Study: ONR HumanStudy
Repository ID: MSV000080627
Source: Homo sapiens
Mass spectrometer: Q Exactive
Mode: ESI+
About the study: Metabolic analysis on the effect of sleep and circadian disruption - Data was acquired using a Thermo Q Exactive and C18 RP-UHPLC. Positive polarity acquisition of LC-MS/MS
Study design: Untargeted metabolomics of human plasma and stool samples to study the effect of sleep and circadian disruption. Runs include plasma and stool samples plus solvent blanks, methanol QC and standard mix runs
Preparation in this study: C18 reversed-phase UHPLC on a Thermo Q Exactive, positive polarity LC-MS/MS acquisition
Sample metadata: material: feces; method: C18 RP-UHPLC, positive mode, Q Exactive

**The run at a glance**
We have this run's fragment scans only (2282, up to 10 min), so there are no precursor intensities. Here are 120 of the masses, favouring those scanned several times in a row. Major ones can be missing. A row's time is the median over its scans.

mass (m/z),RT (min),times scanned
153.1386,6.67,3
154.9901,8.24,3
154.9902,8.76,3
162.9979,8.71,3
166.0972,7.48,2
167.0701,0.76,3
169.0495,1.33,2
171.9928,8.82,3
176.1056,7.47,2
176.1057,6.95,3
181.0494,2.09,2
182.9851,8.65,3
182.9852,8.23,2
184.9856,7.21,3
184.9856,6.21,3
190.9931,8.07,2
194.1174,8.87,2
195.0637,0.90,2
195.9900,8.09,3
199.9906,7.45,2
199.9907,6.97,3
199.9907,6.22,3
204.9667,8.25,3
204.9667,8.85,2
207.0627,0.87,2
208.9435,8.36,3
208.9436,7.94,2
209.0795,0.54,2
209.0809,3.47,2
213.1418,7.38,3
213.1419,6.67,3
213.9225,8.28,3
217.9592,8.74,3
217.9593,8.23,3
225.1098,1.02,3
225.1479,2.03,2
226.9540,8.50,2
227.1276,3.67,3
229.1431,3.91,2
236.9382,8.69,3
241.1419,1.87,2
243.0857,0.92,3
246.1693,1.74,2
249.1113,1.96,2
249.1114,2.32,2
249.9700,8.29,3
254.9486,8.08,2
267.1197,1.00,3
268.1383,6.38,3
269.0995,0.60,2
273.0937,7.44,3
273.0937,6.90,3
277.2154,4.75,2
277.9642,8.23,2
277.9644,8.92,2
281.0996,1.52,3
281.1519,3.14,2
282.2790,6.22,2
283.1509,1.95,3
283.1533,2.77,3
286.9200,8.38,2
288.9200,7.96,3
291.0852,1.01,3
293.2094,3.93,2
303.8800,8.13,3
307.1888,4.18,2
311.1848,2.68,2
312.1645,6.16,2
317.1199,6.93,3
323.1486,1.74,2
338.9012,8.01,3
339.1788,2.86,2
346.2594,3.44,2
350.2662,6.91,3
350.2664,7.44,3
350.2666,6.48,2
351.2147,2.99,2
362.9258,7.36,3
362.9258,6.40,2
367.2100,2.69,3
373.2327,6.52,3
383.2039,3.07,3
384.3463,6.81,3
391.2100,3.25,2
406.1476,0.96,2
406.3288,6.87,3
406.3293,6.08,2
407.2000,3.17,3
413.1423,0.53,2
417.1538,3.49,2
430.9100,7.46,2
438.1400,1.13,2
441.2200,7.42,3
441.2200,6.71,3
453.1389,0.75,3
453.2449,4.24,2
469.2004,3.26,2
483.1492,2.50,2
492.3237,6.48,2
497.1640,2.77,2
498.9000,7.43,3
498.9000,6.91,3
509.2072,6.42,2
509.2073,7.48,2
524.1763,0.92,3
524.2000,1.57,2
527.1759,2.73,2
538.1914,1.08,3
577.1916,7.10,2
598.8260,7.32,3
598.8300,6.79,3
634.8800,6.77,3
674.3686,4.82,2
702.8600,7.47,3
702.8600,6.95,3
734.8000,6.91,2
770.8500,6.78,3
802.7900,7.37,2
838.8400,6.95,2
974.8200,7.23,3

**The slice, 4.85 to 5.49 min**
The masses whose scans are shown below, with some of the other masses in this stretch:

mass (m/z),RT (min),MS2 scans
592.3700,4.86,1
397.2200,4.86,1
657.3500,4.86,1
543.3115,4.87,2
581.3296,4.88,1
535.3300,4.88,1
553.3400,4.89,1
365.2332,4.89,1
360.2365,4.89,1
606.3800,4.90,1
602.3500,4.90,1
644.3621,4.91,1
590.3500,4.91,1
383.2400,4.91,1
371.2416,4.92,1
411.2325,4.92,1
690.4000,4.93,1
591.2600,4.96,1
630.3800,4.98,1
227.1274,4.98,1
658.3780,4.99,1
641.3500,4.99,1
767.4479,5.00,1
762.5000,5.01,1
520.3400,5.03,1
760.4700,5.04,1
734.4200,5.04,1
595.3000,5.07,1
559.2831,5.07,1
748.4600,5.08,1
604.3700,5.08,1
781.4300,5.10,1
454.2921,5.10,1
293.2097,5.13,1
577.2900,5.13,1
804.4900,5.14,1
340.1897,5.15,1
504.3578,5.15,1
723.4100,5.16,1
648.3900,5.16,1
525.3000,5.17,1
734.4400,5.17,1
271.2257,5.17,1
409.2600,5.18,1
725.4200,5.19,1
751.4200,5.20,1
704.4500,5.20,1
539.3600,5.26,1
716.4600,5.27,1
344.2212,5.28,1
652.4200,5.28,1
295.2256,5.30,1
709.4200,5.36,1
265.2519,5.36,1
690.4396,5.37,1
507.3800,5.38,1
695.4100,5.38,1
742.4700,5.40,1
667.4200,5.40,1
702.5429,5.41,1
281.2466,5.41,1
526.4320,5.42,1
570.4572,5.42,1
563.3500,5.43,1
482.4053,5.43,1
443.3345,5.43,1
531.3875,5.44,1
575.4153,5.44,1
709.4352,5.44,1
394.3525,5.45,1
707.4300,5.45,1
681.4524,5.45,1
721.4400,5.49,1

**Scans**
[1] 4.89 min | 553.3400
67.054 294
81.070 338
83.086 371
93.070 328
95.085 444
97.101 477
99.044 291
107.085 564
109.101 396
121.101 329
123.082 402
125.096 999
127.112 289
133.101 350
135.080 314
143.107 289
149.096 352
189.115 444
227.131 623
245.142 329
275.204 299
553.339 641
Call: Small ions: 133.101 C10H13+, 121.101 C9H13+, 109.101 C8H13+, 107.085 C8H11+, 97.101 C7H13+, 95.085 C7H11+, 93.070 C7H9+, 83.086 C6H11+, 81.070 C6H9+, 67.054 C5H7+.

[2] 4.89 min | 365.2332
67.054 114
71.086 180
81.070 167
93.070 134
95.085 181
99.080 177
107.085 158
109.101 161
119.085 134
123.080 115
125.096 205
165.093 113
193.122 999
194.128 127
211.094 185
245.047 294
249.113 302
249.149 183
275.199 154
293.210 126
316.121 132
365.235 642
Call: Small ions: 119.085 C9H11+, 109.101 C8H13+, 107.085 C8H11+, 95.085 C7H11+, 93.070 C7H9+, 81.070 C6H9+, 71.086 C5H11+, 67.054 C5H7+. Candidate ion formulas, none certain: C21H33O5+ 0.34; C22H29N4O+ 0.10.

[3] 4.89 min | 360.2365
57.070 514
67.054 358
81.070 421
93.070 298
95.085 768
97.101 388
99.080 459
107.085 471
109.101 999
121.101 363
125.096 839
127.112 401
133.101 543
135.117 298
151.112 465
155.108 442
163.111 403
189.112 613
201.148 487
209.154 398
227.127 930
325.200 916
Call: The ion is C18H34NO6+. This scan alone may not settle the call.
Fragment ions: 325.200 C18H29O5+ (loss of H2O + NH3); 227.127 C12H19O4+ (loss of C6H15NO2); 209.154 C13H21O2+ (loss of C5H13NO4); 201.148 C11H21O3+ (loss of C7H13NO3); 189.112 C9H17O4+ (loss of C9H17NO2); 163.111 C11H15O+; 151.112 C10H15O+; 135.117 C10H15+; 133.101 C10H13+; 127.112 C8H15O+; 121.101 C9H13+; 109.101 C8H13+; 107.085 C8H11+; 99.080 C6H11O+; 97.101 C7H13+; 95.085 C7H11+; 93.070 C7H9+; 81.070 C6H9+; 67.054 C5H7+; 57.070 C4H9+

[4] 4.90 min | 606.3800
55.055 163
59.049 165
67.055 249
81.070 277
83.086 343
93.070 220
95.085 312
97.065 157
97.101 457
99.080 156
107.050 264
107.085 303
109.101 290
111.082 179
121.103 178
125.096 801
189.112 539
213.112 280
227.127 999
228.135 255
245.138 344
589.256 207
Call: Small ions: 109.101 C8H13+, 107.085 C8H11+, 107.050 C7H7O+, 97.101 C7H13+, 95.085 C7H11+, 93.070 C7H9+, 83.086 C6H11+, 81.070 C6H9+, 67.055 C5H7+, 59.049 C3H7O+, 55.055 C4H7+. Candidate ion formulas, none certain: C37H52NO6+ 0.09.

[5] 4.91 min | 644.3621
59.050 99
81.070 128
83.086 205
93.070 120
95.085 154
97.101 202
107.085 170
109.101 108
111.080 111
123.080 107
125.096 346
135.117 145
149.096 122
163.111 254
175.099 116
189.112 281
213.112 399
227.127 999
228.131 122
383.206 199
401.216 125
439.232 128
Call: Small ions: 135.117 C10H15+, 109.101 C8H13+, 107.085 C8H11+, 97.101 C7H13+, 95.085 C7H11+, 93.070 C7H9+, 83.086 C6H11+, 81.070 C6H9+, 59.050 C3H7O+. Candidate ion formulas, none certain: C32H54NO12+ 0.17.

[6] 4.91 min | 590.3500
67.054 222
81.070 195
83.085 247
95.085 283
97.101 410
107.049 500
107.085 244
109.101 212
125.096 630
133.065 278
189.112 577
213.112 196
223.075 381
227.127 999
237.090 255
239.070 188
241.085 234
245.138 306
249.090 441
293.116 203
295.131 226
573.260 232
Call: Ion formula probably C29H52NO11+. This scan alone may not settle the call.
Fragment ions: 295.131 C19H19O3+; 293.116 C19H17O3+; 249.090 C17H13O2+; 245.138 C12H21O5+; 241.085 C15H13O3+; 239.070 C15H11O3+; 237.090 C16H13O2+; 227.127 C12H19O4+; 223.075 C15H11O2+; 213.112 C11H17O4+; 189.112 C9H17O4+; 133.065 C9H9O+; 109.101 C8H13+; 107.085 C8H11+; 107.049 C7H7O+; 97.101 C7H13+; 95.085 C7H11+; 83.085 C6H11+; 81.070 C6H9+; 67.054 C5H7+

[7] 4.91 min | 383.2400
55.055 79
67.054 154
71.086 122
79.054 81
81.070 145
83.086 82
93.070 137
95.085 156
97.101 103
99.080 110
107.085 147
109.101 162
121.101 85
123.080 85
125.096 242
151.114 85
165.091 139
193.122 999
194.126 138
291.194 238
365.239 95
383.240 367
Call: C21H35O6+; most likely C21H34O6 as [M+H]+. No structure assigned. This scan alone may not settle the call.
Fragment ions: 383.240 precursor; 291.194 C18H27O3+ (loss of C3H8O3); 193.122 C12H17O2+ (loss of C9H18O4); 165.091 C10H13O2+; 121.101 C9H13+; 109.101 C8H13+; 107.085 C8H11+; 99.080 C6H11O+; 97.101 C7H13+; 95.085 C7H11+; 93.070 C7H9+; 83.086 C6H11+; 81.070 C6H9+; 79.054 C6H7+; 71.086 C5H11+; 67.054 C5H7+; 55.055 C4H7+

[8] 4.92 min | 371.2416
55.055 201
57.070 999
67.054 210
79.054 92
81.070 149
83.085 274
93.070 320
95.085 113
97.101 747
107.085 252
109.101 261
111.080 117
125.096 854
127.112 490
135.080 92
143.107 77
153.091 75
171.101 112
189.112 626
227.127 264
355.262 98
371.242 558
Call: Ion formula probably C20H35O6+.
Fragment ions: 371.242 precursor; 227.127 C12H19O4+ (loss of C8H16O2); 189.112 C9H17O4+ (loss of C11H18O2); 171.101 C9H15O3+; 153.091 C9H13O2+; 143.107 C8H15O2+; 135.080 C9H11O+; 127.112 C8H15O+; 111.080 C7H11O+; 109.101 C8H13+; 107.085 C8H11+; 97.101 C7H13+; 95.085 C7H11+; 93.070 C7H9+; 83.085 C6H11+; 81.070 C6H9+; 79.054 C6H7+; 67.054 C5H7+; 57.070 C4H9+; 55.055 C4H7+

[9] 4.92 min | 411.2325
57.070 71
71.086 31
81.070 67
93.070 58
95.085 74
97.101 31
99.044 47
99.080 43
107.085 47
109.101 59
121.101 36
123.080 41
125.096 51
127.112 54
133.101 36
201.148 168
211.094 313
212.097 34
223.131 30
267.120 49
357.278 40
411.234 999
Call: Ion formula probably C20H36NaO7+.
Fragment ions: 411.234 precursor; 267.120 C12H20NaO5+ (loss of C8H16O2); 211.094 C9H16NaO4+; 201.148 C11H21O3+; 133.101 C10H13+; 127.112 C8H15O+; 121.101 C9H13+; 109.101 C8H13+; 107.085 C8H11+; 99.080 C6H11O+; 99.044 C5H7O2+; 97.101 C7H13+; 95.085 C7H11+; 93.070 C7H9+; 81.070 C6H9+; 71.086 C5H11+; 57.070 C4H9+

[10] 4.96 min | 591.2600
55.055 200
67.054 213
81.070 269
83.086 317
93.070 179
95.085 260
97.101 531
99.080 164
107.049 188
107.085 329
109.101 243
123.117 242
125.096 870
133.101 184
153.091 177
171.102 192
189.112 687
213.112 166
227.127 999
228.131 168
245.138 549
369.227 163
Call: Small ions: 133.101 C10H13+, 123.117 C9H15+, 109.101 C8H13+, 107.085 C8H11+, 97.101 C7H13+, 95.085 C7H11+, 93.070 C7H9+, 83.086 C6H11+, 81.070 C6H9+, 67.054 C5H7+, 55.055 C4H7+. Candidate ion formulas, none certain: C34H39O9+ 0.12; C22H43N2O16+ 0.11; C27H43O14+ 0.10.

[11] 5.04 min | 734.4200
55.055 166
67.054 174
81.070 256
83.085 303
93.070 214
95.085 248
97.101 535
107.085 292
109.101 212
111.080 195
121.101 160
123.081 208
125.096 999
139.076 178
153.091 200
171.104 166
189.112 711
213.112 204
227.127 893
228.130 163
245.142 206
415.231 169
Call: Small ions: 121.101 C9H13+, 109.101 C8H13+, 107.085 C8H11+, 97.101 C7H13+, 95.085 C7H11+, 93.070 C7H9+, 83.085 C6H11+, 81.070 C6H9+, 67.054 C5H7+, 55.055 C4H7+. Candidate ion formulas, none certain: C36H65NO12P+ 0.13.

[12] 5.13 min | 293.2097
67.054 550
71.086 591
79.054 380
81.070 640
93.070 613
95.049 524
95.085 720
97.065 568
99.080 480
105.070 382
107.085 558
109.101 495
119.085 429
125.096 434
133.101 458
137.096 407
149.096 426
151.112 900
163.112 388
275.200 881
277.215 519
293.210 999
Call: The ion is C18H29O3+. Likely class: Fatty Acyls.
Fragment ions: 293.210 precursor; 275.200 C18H27O2+ (loss of H2O); 163.112 C11H15O+ (loss of C7H14O2); 151.112 C10H15O+ (loss of C8H14O2); 149.096 C10H13O+ (loss of C8H16O2); 137.096 C9H13O+ (loss of C9H16O2); 133.101 C10H13+ (loss of C8H16O3); 119.085 C9H11+ (loss of C9H18O3); 109.101 C8H13+ (loss of C10H16O3); 107.085 C8H11+ (loss of C10H18O3); 105.070 C8H9+ (loss of C10H20O3); 99.080 C6H11O+ (loss of C12H18O2); 97.065 C6H9O+ (loss of C12H20O2); 95.085 C7H11+ (loss of C11H18O3); 95.049 C6H7O+ (loss of C12H22O2); 93.070 C7H9+; 81.070 C6H9+; 79.054 C6H7+; 71.086 C5H11+; 67.054 C5H7+

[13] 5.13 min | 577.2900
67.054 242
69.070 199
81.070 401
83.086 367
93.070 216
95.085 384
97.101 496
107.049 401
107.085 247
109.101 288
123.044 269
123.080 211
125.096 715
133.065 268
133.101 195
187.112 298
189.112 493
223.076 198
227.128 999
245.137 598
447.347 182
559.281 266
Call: Losses from the precursor: H2O to 559.281. Small ions: 133.101 C10H13+, 109.101 C8H13+, 107.085 C8H11+, 97.101 C7H13+, 95.085 C7H11+, 93.070 C7H9+, 83.086 C6H11+, 81.070 C6H9+, 69.070 C5H9+, 67.054 C5H7+. Candidate ion formulas, none certain: C38H41O5+ 0.31; C33H41N2O7+ 0.23.

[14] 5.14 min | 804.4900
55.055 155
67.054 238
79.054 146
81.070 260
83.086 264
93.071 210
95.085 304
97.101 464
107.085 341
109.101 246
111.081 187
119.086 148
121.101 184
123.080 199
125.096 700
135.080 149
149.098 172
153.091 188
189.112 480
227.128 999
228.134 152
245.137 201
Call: Ion formula probably C44H70NO12+.
Fragment ions: 245.137 C12H21O5+; 227.128 C12H19O4+; 189.112 C9H17O4+; 153.091 C9H13O2+; 135.080 C9H11O+; 121.101 C9H13+; 119.086 C9H11+; 111.081 C7H11O+; 109.101 C8H13+; 107.085 C8H11+; 97.101 C7H13+; 95.085 C7H11+; 93.071 C7H9+; 83.086 C6H11+; 81.070 C6H9+; 79.054 C6H7+; 67.054 C5H7+; 55.055 C4H7+
Possible structures for C44H69NO12 [M+H]+ (probability): Antibiotic X-14667A, COC(C(C)C(=O)O)C(C)C1OC2(CCC(C)(C3CCC(C)(C4OC(C5OC(O)(COC(=O)NCCc6ccccc6)C(C)CC5C)CC4C)O3)O2)CC(O)C1C, p=38%; COC(C(C)C(=O)O)C(C)C1OC2(CCC(C)(C3CCC(C)(C4OC(C5OC(O)(COC(=O)NC(C)c6ccccc6)C(C)CC5C)CC4C)O3)O2)CC(O)C1C, p=13%; something else, p=49%

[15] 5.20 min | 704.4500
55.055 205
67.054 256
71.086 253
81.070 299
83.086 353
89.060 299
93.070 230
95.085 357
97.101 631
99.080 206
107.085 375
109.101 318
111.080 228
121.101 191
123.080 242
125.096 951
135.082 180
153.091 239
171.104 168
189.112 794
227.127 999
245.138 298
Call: Ion formula probably C36H67NO10P+. This scan alone may not settle the call.
Fragment ions: 245.138 C12H21O5+; 227.127 C12H19O4+; 189.112 C9H17O4+; 153.091 C9H13O2+; 121.101 C9H13+; 111.080 C7H11O+; 109.101 C8H13+; 107.085 C8H11+; 99.080 C6H11O+; 97.101 C7H13+; 95.085 C7H11+; 93.070 C7H9+; 83.086 C6H11+; 81.070 C6H9+; 71.086 C5H11+; 67.054 C5H7+; 55.055 C4H7+

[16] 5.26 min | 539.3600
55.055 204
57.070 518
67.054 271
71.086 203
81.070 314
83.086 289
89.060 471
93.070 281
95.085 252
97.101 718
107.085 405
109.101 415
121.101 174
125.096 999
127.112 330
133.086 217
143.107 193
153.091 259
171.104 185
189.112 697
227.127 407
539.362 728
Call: Ion formula probably C30H51O8+.
Fragment ions: 539.362 precursor; 227.127 C12H19O4+; 189.112 C9H17O4+; 153.091 C9H13O2+; 143.107 C8H15O2+; 127.112 C8H15O+; 121.101 C9H13+; 109.101 C8H13+; 107.085 C8H11+; 97.101 C7H13+; 95.085 C7H11+; 93.070 C7H9+; 83.086 C6H11+; 81.070 C6H9+; 71.086 C5H11+; 67.054 C5H7+; 57.070 C4H9+; 55.055 C4H7+

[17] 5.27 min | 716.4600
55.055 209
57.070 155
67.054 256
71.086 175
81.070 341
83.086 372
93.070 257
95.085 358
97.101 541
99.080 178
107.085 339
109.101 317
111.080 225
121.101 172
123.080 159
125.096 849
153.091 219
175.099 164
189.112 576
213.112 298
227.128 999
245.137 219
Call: Small ions: 121.101 C9H13+, 109.101 C8H13+, 107.085 C8H11+, 97.101 C7H13+, 95.085 C7H11+, 93.070 C7H9+, 83.086 C6H11+, 81.070 C6H9+, 71.086 C5H11+, 67.054 C5H7+, 57.070 C4H9+, 55.055 C4H7+. Candidate ion formulas, none certain: C37H66NO12+ 0.10.

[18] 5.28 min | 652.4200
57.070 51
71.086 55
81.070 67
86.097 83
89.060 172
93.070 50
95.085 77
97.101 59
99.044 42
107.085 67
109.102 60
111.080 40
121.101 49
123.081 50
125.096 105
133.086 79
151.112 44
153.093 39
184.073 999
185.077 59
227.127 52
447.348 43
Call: Ion formula probably C32H63NO10P+. Likely class: Glycerophospholipids.
Fragment ions: 227.127 C12H19O4+; 184.073 C5H15NO4P+; 151.112 C10H15O+; 133.086 C6H13O3+; 121.101 C9H13+; 109.102 C8H13+; 107.085 C8H11+; 99.044 C5H7O2+; 97.101 C7H13+; 95.085 C7H11+; 93.070 C7H9+; 89.060 C4H9O2+; 86.097 C5H12N+; 81.070 C6H9+; 71.086 C5H11+; 57.070 C4H9+

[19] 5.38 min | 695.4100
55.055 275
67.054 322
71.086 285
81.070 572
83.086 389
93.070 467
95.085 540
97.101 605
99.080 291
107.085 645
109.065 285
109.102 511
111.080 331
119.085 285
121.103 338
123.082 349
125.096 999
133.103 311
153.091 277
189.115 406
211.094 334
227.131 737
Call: Small ions: 119.085 C9H11+, 109.102 C8H13+, 107.085 C8H11+, 97.101 C7H13+, 95.085 C7H11+, 93.070 C7H9+, 83.086 C6H11+, 81.070 C6H9+, 71.086 C5H11+, 67.054 C5H7+, 55.055 C4H7+.

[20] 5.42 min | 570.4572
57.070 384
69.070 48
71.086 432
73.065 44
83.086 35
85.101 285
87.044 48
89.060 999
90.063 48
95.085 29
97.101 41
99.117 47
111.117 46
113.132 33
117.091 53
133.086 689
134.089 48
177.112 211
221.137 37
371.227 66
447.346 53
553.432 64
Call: Tentatively CCCCCCCCCCCCCOCCOCCOCCOCCOCCOCCOCCOCCO or a related isomer (C29H60O9, [M+NH4]+). Likely class: Organooxygen compounds.
Fragment ions: 553.432 C29H61O9+ (loss of NH3); 371.227 C16H35O9+ (loss of C13H29N); 177.112 C8H17O4+; 133.086 C6H13O3+; 117.091 C6H13O2+; 111.117 C8H15+; 99.117 C7H15+; 97.101 C7H13+; 89.060 C4H9O2+; 87.044 C4H7O2+; 85.101 C6H13+; 73.065 C4H9O+; 71.086 C5H11+; 69.070 C5H9+; 57.070 C4H9+
Possible structures for C29H60O9 [M+NH4]+ (probability): CCCCCCCCCCCCCOCCOCCOCCOCCOCCOCCOCCOCCO, p=41%; CC(C)CCCCCCCCCCOCCOCCOCCOCCOCCOCCOCCOCCO, p=10%; something else, p=49%

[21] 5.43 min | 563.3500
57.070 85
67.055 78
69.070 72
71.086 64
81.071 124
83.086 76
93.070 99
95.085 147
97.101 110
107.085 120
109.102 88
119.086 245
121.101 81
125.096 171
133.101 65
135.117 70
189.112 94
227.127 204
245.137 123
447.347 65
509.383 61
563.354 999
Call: C30H52NaO8+; most likely C30H52O8 as [M+Na]+. No structure assigned. This ion alone may not settle the call.
Fragment ions: 563.354 precursor; 227.127 C12H19O4+; 189.112 C9H17O4+; 135.117 C10H15+; 133.101 C10H13+; 121.101 C9H13+; 119.086 C9H11+; 109.102 C8H13+; 107.085 C8H11+; 97.101 C7H13+; 95.085 C7H11+; 93.070 C7H9+; 83.086 C6H11+; 81.071 C6H9+; 71.086 C5H11+; 69.070 C5H9+; 67.055 C5H7+; 57.070 C4H9+

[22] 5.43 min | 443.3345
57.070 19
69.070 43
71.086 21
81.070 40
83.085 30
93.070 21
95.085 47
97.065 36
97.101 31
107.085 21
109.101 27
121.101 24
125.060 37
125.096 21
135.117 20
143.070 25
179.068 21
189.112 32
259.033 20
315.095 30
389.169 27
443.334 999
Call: C23H48NaO6+; most likely C23H48O6 as [M+Na]+. No structure assigned. This ion alone may not settle the call.
Fragment ions: 443.334 precursor; 189.112 C9H17O4+; 143.070 C7H11O3+; 135.117 C10H15+; 125.060 C7H9O2+; 121.101 C9H13+; 109.101 C8H13+; 107.085 C8H11+; 97.101 C7H13+; 97.065 C6H9O+; 95.085 C7H11+; 93.070 C7H9+; 83.085 C6H11+; 81.070 C6H9+; 71.086 C5H11+; 69.070 C5H9+; 57.070 C4H9+

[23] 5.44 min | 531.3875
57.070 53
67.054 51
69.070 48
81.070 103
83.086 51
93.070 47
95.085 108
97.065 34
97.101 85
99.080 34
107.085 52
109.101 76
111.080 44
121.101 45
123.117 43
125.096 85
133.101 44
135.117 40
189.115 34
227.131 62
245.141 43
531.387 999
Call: Ion formula probably C27H56NaO8+. This ion alone may not settle the call.
Fragment ions: 531.387 precursor; 135.117 C10H15+; 133.101 C10H13+; 123.117 C9H15+; 121.101 C9H13+; 111.080 C7H11O+; 109.101 C8H13+; 107.085 C8H11+; 99.080 C6H11O+; 97.101 C7H13+; 97.065 C6H9O+; 95.085 C7H11+; 93.070 C7H9+; 83.086 C6H11+; 81.070 C6H9+; 69.070 C5H9+; 67.054 C5H7+; 57.070 C4H9+

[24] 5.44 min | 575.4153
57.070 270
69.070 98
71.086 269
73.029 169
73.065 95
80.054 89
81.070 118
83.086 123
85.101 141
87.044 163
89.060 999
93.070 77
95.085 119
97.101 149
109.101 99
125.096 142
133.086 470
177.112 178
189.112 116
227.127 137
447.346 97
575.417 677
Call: Elutes with scan 20, and the two masses fit one molecule, C29H60O9, as [M+NH4]+ there and [M+Na]+ here. Tentatively CCCCCCCCCCCCCOCCOCCOCCOCCOCCOCCOCCOCCO or a related isomer (C29H60O9, [M+Na]+). Likely class: Organooxygen compounds. This ion alone may not settle the call.
Fragment ions: 575.417 precursor; 227.127 C12H19O4+; 189.112 C9H17O4+; 177.112 C8H17O4+; 133.086 C6H13O3+; 109.101 C8H13+; 97.101 C7H13+; 95.085 C7H11+; 93.070 C7H9+; 89.060 C4H9O2+; 87.044 C4H7O2+; 85.101 C6H13+; 83.086 C6H11+; 81.070 C6H9+; 73.065 C4H9O+; 73.029 C3H5O2+; 71.086 C5H11+; 69.070 C5H9+; 57.070 C4H9+

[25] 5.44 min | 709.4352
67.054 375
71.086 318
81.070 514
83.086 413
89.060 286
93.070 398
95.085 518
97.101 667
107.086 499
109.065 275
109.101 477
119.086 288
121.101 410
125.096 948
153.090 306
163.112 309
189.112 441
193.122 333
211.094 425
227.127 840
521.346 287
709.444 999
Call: Small ions: 121.101 C9H13+, 119.086 C9H11+, 109.101 C8H13+, 107.086 C8H11+, 97.101 C7H13+, 95.085 C7H11+, 93.070 C7H9+, 89.060 C4H9O2+, 83.086 C6H11+, 81.070 C6H9+, 71.086 C5H11+, 67.054 C5H7+.

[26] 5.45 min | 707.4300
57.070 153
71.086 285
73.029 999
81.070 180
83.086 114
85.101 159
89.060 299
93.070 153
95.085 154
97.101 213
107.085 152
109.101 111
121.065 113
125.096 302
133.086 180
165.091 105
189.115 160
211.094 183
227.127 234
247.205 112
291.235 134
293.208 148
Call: Ion formula probably C34H68KO12+. This ion alone may not settle the call.
Fragment ions: 247.205 C17H27O+; 227.127 C12H19O4+; 165.091 C10H13O2+; 133.086 C6H13O3+; 121.065 C8H9O+; 109.101 C8H13+; 107.085 C8H11+; 97.101 C7H13+; 95.085 C7H11+; 93.070 C7H9+; 89.060 C4H9O2+; 85.101 C6H13+; 83.086 C6H11+; 81.070 C6H9+; 73.029 C3H5O2+; 71.086 C5H11+; 57.070 C4H9+

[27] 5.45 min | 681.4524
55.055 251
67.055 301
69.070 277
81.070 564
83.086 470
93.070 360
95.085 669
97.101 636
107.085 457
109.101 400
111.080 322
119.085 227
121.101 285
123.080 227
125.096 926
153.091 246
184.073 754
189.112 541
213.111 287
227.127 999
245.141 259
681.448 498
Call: Small ions: 121.101 C9H13+, 119.085 C9H11+, 109.101 C8H13+, 107.085 C8H11+, 97.101 C7H13+, 95.085 C7H11+, 93.070 C7H9+, 83.086 C6H11+, 81.070 C6H9+, 69.070 C5H9+, 67.055 C5H7+, 55.055 C4H7+. Candidate ion formulas, none certain: C45H61O5+ 0.11.

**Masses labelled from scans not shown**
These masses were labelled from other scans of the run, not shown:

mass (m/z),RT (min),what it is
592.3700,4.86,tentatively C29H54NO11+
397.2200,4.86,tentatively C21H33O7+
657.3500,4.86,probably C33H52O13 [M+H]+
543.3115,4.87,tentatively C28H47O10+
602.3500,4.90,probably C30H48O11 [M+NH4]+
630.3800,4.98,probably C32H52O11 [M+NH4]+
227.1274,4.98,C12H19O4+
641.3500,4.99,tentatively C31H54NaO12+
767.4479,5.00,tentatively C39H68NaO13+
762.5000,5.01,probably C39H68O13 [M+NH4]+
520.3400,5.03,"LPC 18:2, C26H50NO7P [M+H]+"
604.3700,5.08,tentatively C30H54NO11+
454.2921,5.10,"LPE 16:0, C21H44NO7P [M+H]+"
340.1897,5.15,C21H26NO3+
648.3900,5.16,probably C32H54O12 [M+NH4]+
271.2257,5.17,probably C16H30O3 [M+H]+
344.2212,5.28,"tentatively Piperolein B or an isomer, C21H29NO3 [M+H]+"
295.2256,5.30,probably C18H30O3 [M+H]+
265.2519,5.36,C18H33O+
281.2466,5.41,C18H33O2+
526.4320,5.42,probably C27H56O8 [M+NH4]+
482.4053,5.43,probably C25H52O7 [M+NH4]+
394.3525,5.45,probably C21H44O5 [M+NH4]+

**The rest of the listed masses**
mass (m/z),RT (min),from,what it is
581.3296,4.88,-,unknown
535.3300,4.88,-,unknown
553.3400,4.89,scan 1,unknown
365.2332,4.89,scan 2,unknown
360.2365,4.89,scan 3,probably C18H34NO6+
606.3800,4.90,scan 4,unknown
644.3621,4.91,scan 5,unknown
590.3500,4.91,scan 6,tentatively C29H52NO11+
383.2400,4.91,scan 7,probably C21H34O6 [M+H]+
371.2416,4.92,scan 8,tentatively C20H35O6+
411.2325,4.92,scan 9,tentatively C20H36NaO7+
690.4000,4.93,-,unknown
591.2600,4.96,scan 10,unknown
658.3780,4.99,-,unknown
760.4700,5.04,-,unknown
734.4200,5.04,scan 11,unknown
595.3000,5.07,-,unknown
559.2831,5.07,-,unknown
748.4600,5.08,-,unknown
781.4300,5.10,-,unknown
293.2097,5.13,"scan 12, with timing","C18H29O3+, though it may just be [M+Na]+ of the molecule that gives 271.2257 (C16H30O3)"
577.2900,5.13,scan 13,unknown
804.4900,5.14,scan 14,tentatively C44H70NO12+
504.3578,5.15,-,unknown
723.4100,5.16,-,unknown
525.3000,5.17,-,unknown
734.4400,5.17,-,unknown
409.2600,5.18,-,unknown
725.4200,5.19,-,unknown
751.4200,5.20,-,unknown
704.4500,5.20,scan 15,tentatively C36H67NO10P+
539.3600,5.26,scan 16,tentatively C30H51O8+
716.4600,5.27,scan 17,unknown
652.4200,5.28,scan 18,tentatively C32H63NO10P+
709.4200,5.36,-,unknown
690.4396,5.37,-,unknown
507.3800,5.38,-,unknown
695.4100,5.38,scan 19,unknown
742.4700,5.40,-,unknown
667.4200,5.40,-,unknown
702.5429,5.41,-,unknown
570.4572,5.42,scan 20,"tentatively CCCCCCCCCCCCCOCCOCCOCCOCCOCCOCCOCCOCCO or an isomer, C29H60O9 [M+NH4]+, usually a lab contaminant"
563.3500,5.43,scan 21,probably C30H52O8 [M+Na]+
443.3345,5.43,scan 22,probably C23H48O6 [M+Na]+
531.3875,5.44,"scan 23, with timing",probably [M+Na]+ of the molecule that gives 526.4320 (C27H56O8)
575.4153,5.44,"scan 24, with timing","probably [M+Na]+ of the molecule that gives 570.4572 (tentatively CCCCCCCCCCCCCOCCOCCOCCOCCOCCOCCOCCOCCO or an isomer), usually a lab contaminant"
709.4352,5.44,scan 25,unknown
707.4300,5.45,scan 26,tentatively C34H68KO12+
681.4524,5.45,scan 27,unknown
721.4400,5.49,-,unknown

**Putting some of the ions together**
- At 5.42 min, 2 masses probably come from one molecule, C27H56O8: 526.4320 [M+NH4]+ and 531.3875 [M+Na]+.
- At 5.42 min, 2 masses probably come from one molecule, tentatively CCCCCCCCCCCCCOCCOCCOCCOCCOCCOCCOCCOCCO or an isomer (C29H60O9), usually a lab contaminant: 570.4572 [M+NH4]+ and 575.4153 [M+Na]+.